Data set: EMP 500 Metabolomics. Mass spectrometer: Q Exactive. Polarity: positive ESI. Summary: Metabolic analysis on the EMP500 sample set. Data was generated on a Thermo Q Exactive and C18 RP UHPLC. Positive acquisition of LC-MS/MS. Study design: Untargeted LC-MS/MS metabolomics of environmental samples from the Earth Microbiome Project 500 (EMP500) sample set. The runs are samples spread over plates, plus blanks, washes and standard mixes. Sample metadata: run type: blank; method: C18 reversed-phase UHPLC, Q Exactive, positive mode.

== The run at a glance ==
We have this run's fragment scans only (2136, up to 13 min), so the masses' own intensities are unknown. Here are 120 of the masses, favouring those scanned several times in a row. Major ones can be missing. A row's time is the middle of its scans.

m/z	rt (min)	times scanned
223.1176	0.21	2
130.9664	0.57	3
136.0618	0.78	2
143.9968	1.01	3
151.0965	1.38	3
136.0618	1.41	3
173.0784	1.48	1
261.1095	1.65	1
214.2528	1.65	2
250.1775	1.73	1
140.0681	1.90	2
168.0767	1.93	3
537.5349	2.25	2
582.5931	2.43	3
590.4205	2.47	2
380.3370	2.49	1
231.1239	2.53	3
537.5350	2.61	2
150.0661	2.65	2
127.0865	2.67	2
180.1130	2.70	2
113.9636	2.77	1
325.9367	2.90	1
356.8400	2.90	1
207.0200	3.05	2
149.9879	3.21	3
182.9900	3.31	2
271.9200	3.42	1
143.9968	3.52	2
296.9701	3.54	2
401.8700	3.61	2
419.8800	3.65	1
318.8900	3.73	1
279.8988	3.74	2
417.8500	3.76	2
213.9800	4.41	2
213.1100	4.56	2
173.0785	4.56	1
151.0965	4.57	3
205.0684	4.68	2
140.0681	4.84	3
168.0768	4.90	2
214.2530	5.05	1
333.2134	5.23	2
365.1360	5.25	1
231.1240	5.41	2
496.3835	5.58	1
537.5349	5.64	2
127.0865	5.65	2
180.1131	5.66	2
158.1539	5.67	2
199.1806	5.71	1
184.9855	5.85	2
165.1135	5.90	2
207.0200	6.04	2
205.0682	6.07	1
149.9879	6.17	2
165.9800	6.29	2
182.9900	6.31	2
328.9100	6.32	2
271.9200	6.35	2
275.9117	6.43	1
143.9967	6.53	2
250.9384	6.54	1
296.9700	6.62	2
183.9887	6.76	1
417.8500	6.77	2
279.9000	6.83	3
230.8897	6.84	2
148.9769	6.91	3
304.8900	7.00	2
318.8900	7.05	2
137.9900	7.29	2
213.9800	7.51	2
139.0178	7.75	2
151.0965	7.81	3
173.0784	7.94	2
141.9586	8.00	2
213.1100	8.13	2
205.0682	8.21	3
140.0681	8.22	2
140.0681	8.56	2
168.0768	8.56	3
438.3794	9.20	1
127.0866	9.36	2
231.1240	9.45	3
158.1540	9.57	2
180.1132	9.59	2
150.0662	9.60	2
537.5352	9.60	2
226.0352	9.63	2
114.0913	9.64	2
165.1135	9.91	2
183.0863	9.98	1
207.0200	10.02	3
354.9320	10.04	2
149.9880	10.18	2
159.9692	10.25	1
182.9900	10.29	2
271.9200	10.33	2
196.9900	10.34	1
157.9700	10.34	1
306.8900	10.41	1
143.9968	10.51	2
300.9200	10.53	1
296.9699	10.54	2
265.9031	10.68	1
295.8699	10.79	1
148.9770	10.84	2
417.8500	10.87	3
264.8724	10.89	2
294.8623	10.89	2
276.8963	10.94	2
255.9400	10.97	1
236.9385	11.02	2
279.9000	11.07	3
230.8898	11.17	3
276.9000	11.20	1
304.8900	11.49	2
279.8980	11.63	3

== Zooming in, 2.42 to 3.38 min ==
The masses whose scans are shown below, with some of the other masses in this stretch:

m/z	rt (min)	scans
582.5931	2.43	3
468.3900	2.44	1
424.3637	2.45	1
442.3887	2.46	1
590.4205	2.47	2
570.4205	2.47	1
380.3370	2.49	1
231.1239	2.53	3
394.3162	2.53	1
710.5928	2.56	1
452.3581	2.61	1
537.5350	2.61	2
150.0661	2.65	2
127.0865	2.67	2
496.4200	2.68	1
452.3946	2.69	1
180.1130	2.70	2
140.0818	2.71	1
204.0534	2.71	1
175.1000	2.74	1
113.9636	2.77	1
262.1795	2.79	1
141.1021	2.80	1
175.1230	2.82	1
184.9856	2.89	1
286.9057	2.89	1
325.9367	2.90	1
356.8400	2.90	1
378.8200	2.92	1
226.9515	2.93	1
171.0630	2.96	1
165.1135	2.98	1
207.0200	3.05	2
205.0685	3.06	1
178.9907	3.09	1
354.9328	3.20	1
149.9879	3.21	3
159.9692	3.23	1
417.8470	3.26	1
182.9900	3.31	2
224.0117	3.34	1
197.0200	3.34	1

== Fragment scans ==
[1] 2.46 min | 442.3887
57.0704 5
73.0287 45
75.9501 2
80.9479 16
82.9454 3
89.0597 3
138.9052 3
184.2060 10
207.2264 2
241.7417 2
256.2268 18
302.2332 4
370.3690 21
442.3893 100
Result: Tentative composition C26H52NO4+. A better scan would help confirm this.
Peak assignments:
  442.3893 C26H52NO4+ (precursor)
  370.3690 C23H48NO2+ (C3H4O2 lost)
  302.2332 C16H32NO4+ (C10H20 lost)
  256.2268 C15H30NO2+ (C11H22O2 lost)
  184.2060 C12H26N+
  73.0287 C3H5O2+
  57.0704 C4H9+

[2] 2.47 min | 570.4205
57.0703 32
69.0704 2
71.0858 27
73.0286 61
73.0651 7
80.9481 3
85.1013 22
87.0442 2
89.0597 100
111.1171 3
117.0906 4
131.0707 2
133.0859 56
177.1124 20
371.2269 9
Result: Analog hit: Polidocanol | CCCCCCCCCCCCOCCOCCOCCOCCOCCOCCOCCOCCOCCO | [M+NH4]+ | delta -30.0470 | -C2H6. Likely C28H56O10, observed as [M+NH4]+. Treat the relationship as a lead only.
Peak assignments:
  177.1124 C8H17O4+
  133.0859 C6H13O3+
  131.0707 C6H11O3+
  117.0906 C6H13O2+
  111.1171 C8H15+
  89.0597 C4H9O2+
  87.0442 C4H7O2+
  85.1013 C6H13+
  73.0651 C4H9O+
  71.0858 C5H11+
  69.0704 C5H9+
  57.0703 C4H9+

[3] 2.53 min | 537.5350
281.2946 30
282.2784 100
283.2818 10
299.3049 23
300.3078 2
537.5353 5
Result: Likely formula C34H68N2O2 ([M+H]+, ion C34H69N2O2+).
Chance of each structure for C34H68N2O2 [M+H]+:
  N-[2-(hexadecanoylamino)ethyl]hexadecanamide, CCCCCCCCCCCCCCCC(=O)NCCNC(=O)CCCCCCCCCCCCCCC 0.52
  none of these 0.48
Peak assignments:
  537.5353 C34H69N2O2+ (precursor)
  299.3049 C18H39N2O+
  282.2784 C18H36NO+
  281.2946 C18H37N2+

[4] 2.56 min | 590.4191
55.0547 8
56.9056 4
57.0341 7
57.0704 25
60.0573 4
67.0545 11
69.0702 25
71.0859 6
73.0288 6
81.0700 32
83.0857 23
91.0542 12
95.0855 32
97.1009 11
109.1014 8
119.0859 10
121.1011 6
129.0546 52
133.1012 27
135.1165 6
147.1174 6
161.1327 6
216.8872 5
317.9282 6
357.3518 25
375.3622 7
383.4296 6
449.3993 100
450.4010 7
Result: Tentative composition C31H61NO7P+.
Peak assignments:
  449.3993 C29H53O3+ (C2H8NO4P lost)
  375.3622 C26H47O+
  357.3518 C26H45+
  161.1327 C12H17+
  147.1174 C11H15+
  135.1165 C10H15+
  133.1012 C10H13+
  129.0546 C6H9O3+
  121.1011 C9H13+
  119.0859 C9H11+
  109.1014 C8H13+
  97.1009 C7H13+
  95.0855 C7H11+
  91.0542 C7H7+
  83.0857 C6H11+
  81.0700 C6H9+
  73.0288 C3H5O2+
  71.0859 C5H11+
  69.0702 C5H9+
  67.0545 C5H7+
  57.0704 C4H9+
  57.0341 C3H5O+
  55.0547 C4H7+

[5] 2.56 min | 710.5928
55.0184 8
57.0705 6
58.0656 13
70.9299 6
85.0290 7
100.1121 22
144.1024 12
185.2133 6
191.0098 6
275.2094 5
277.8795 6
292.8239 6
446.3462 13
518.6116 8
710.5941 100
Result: Tentative composition C42H80NO7+.
Peak assignments:
  710.5941 C42H80NO7+ (precursor)
  144.1024 C7H14NO2+
  100.1121 C6H14N+
  85.0290 C4H5O2+
  58.0656 C3H8N+
  57.0705 C4H9+
  55.0184 C3H3O+

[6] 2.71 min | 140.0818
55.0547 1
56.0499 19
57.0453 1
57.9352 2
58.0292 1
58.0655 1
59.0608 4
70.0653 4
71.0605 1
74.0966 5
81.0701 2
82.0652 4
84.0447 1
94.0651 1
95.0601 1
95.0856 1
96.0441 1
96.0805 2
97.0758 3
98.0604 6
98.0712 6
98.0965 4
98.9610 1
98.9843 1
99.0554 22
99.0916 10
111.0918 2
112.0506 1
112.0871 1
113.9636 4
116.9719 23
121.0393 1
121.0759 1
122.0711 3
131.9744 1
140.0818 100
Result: The ion is C6H10N3O+.
Peak assignments:
  140.0818 C6H10N3O+ (precursor)
  122.0711 C6H8N3+ (H2O lost)
  112.0871 C5H10N3+ (CO lost)
  99.0554 C4H7N2O+ (C2H3N lost)
  98.0712 C4H8N3+ (C2H2O lost)
  98.0604 C5H8NO+ (CH2N2 lost)
  97.0758 C5H9N2+ (HNCO lost)
  96.0441 C5H6NO+ (CH4N2 lost)
  95.0601 C5H7N2+ (CH3NO lost)
  84.0447 C4H6NO+ (C2H4N2 lost)
  82.0652 C5H8N+ (CH2N2O lost)
  70.0653 C4H8N+ (C2H2N2O lost)
  59.0608 C2H7N2+ (C4H3NO lost)
  58.0655 C3H8N+ (C3H2N2O lost)
  58.0292 C2H4NO+ (C4H6N2 lost)
  57.0453 C2H5N2+ (C4H5NO lost)
  56.0499 C3H6N+ (C3H4N2O lost)
  55.0547 C4H7+ (C2H3N3O lost)

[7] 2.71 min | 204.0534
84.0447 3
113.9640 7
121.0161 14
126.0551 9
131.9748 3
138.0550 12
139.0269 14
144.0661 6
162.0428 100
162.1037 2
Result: The ion is C8H11KN3O+. Another ion of the same compound would help confirm this.
Peak assignments:
  162.0428 C6H9KN3+ (C2H2O lost)
  139.0269 C4H8KN2O+ (C4H3N lost)
  121.0161 C4H6KN2+ (C4H5NO lost)

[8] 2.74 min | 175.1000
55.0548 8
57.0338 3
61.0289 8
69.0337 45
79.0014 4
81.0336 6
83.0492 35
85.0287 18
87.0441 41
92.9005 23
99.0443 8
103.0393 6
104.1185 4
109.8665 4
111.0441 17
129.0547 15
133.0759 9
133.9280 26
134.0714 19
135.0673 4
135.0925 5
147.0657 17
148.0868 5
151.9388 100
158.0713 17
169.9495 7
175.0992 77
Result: Small ions: 55.0548 C4H7+.

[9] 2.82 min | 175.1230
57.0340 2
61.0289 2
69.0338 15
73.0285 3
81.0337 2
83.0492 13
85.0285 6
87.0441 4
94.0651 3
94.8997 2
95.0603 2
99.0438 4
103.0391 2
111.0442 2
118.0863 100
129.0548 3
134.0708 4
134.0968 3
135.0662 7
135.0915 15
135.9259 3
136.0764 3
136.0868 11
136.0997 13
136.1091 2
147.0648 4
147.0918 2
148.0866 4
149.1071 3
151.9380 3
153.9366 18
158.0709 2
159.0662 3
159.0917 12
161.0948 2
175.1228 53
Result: Tentative composition C11H15N2+. This spectrum alone may not be enough to confirm it. Some main peaks are unassigned, so the spectrum may be mixed.

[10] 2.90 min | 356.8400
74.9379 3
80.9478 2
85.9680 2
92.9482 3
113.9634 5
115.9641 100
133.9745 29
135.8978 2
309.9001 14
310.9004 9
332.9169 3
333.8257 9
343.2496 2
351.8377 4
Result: Reads as inorganic or metal-containing ion.

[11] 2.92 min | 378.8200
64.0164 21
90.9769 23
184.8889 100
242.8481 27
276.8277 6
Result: Reads as inorganic or metal-containing ion.

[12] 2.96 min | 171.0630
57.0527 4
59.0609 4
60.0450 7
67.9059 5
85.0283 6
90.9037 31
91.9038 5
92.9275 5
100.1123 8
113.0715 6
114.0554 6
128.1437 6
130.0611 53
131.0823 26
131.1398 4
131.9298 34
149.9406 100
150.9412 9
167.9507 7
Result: Small ions: 114.0554 C5H8NO2+, 113.0715 C5H9N2O+.

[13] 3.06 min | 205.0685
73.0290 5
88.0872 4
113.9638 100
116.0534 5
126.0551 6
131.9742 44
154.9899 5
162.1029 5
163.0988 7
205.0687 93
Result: Small ions: 126.0551 C6H8NO2+.

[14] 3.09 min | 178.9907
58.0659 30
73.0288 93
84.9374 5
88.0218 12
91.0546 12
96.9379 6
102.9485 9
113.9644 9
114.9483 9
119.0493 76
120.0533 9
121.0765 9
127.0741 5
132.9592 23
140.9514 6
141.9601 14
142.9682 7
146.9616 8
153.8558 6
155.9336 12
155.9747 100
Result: Reads as iron adduct ion (FeC6H7N2O+).

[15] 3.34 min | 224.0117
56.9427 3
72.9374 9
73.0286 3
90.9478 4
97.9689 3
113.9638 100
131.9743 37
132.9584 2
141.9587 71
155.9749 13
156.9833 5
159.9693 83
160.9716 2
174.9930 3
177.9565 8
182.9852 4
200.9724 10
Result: Reads as inorganic or metal-containing ion.

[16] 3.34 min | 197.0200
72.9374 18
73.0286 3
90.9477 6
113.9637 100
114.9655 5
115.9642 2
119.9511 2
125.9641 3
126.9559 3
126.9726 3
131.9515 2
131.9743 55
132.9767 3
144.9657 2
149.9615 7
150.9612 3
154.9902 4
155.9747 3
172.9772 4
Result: Reads as inorganic or metal-containing ion.

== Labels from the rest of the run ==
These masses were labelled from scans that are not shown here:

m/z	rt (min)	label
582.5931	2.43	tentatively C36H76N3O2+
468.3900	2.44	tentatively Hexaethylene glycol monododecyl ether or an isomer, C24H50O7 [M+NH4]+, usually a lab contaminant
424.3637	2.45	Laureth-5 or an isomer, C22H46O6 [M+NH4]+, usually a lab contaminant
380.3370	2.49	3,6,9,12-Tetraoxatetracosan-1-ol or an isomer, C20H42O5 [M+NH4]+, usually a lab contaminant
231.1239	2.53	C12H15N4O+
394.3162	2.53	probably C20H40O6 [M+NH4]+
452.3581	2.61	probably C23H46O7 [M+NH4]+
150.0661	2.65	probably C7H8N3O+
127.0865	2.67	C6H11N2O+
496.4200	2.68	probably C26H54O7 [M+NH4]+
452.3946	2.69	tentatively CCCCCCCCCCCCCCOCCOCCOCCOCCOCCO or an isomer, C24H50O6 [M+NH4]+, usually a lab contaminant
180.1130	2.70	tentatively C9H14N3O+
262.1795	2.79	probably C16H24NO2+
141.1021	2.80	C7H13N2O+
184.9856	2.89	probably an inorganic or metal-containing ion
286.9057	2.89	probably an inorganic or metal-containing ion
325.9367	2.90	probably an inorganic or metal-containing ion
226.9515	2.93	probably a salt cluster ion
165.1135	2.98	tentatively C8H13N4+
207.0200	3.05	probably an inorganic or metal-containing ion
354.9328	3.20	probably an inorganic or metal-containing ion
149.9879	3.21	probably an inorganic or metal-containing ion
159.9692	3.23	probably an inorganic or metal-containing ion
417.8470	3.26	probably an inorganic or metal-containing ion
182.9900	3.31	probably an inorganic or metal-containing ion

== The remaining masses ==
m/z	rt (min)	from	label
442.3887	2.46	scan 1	tentatively C26H52NO4+
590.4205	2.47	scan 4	tentatively C31H61NO7P+
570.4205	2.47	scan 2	probably C28H56O10 [M+NH4]+
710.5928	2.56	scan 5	tentatively C42H80NO7+
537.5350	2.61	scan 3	probably C34H68N2O2 [M+H]+
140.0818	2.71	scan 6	C6H10N3O+
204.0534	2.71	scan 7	probably C8H11KN3O+
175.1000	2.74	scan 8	no label
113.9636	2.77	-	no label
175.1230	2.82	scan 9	tentatively C11H15N2+ (the spectrum may be mixed)
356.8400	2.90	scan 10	probably an inorganic or metal-containing ion
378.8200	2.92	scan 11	probably an inorganic or metal-containing ion
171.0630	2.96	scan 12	no label
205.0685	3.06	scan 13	no label
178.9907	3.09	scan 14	probably an iron adduct ion
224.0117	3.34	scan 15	probably an inorganic or metal-containing ion
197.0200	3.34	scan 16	probably an inorganic or metal-containing ion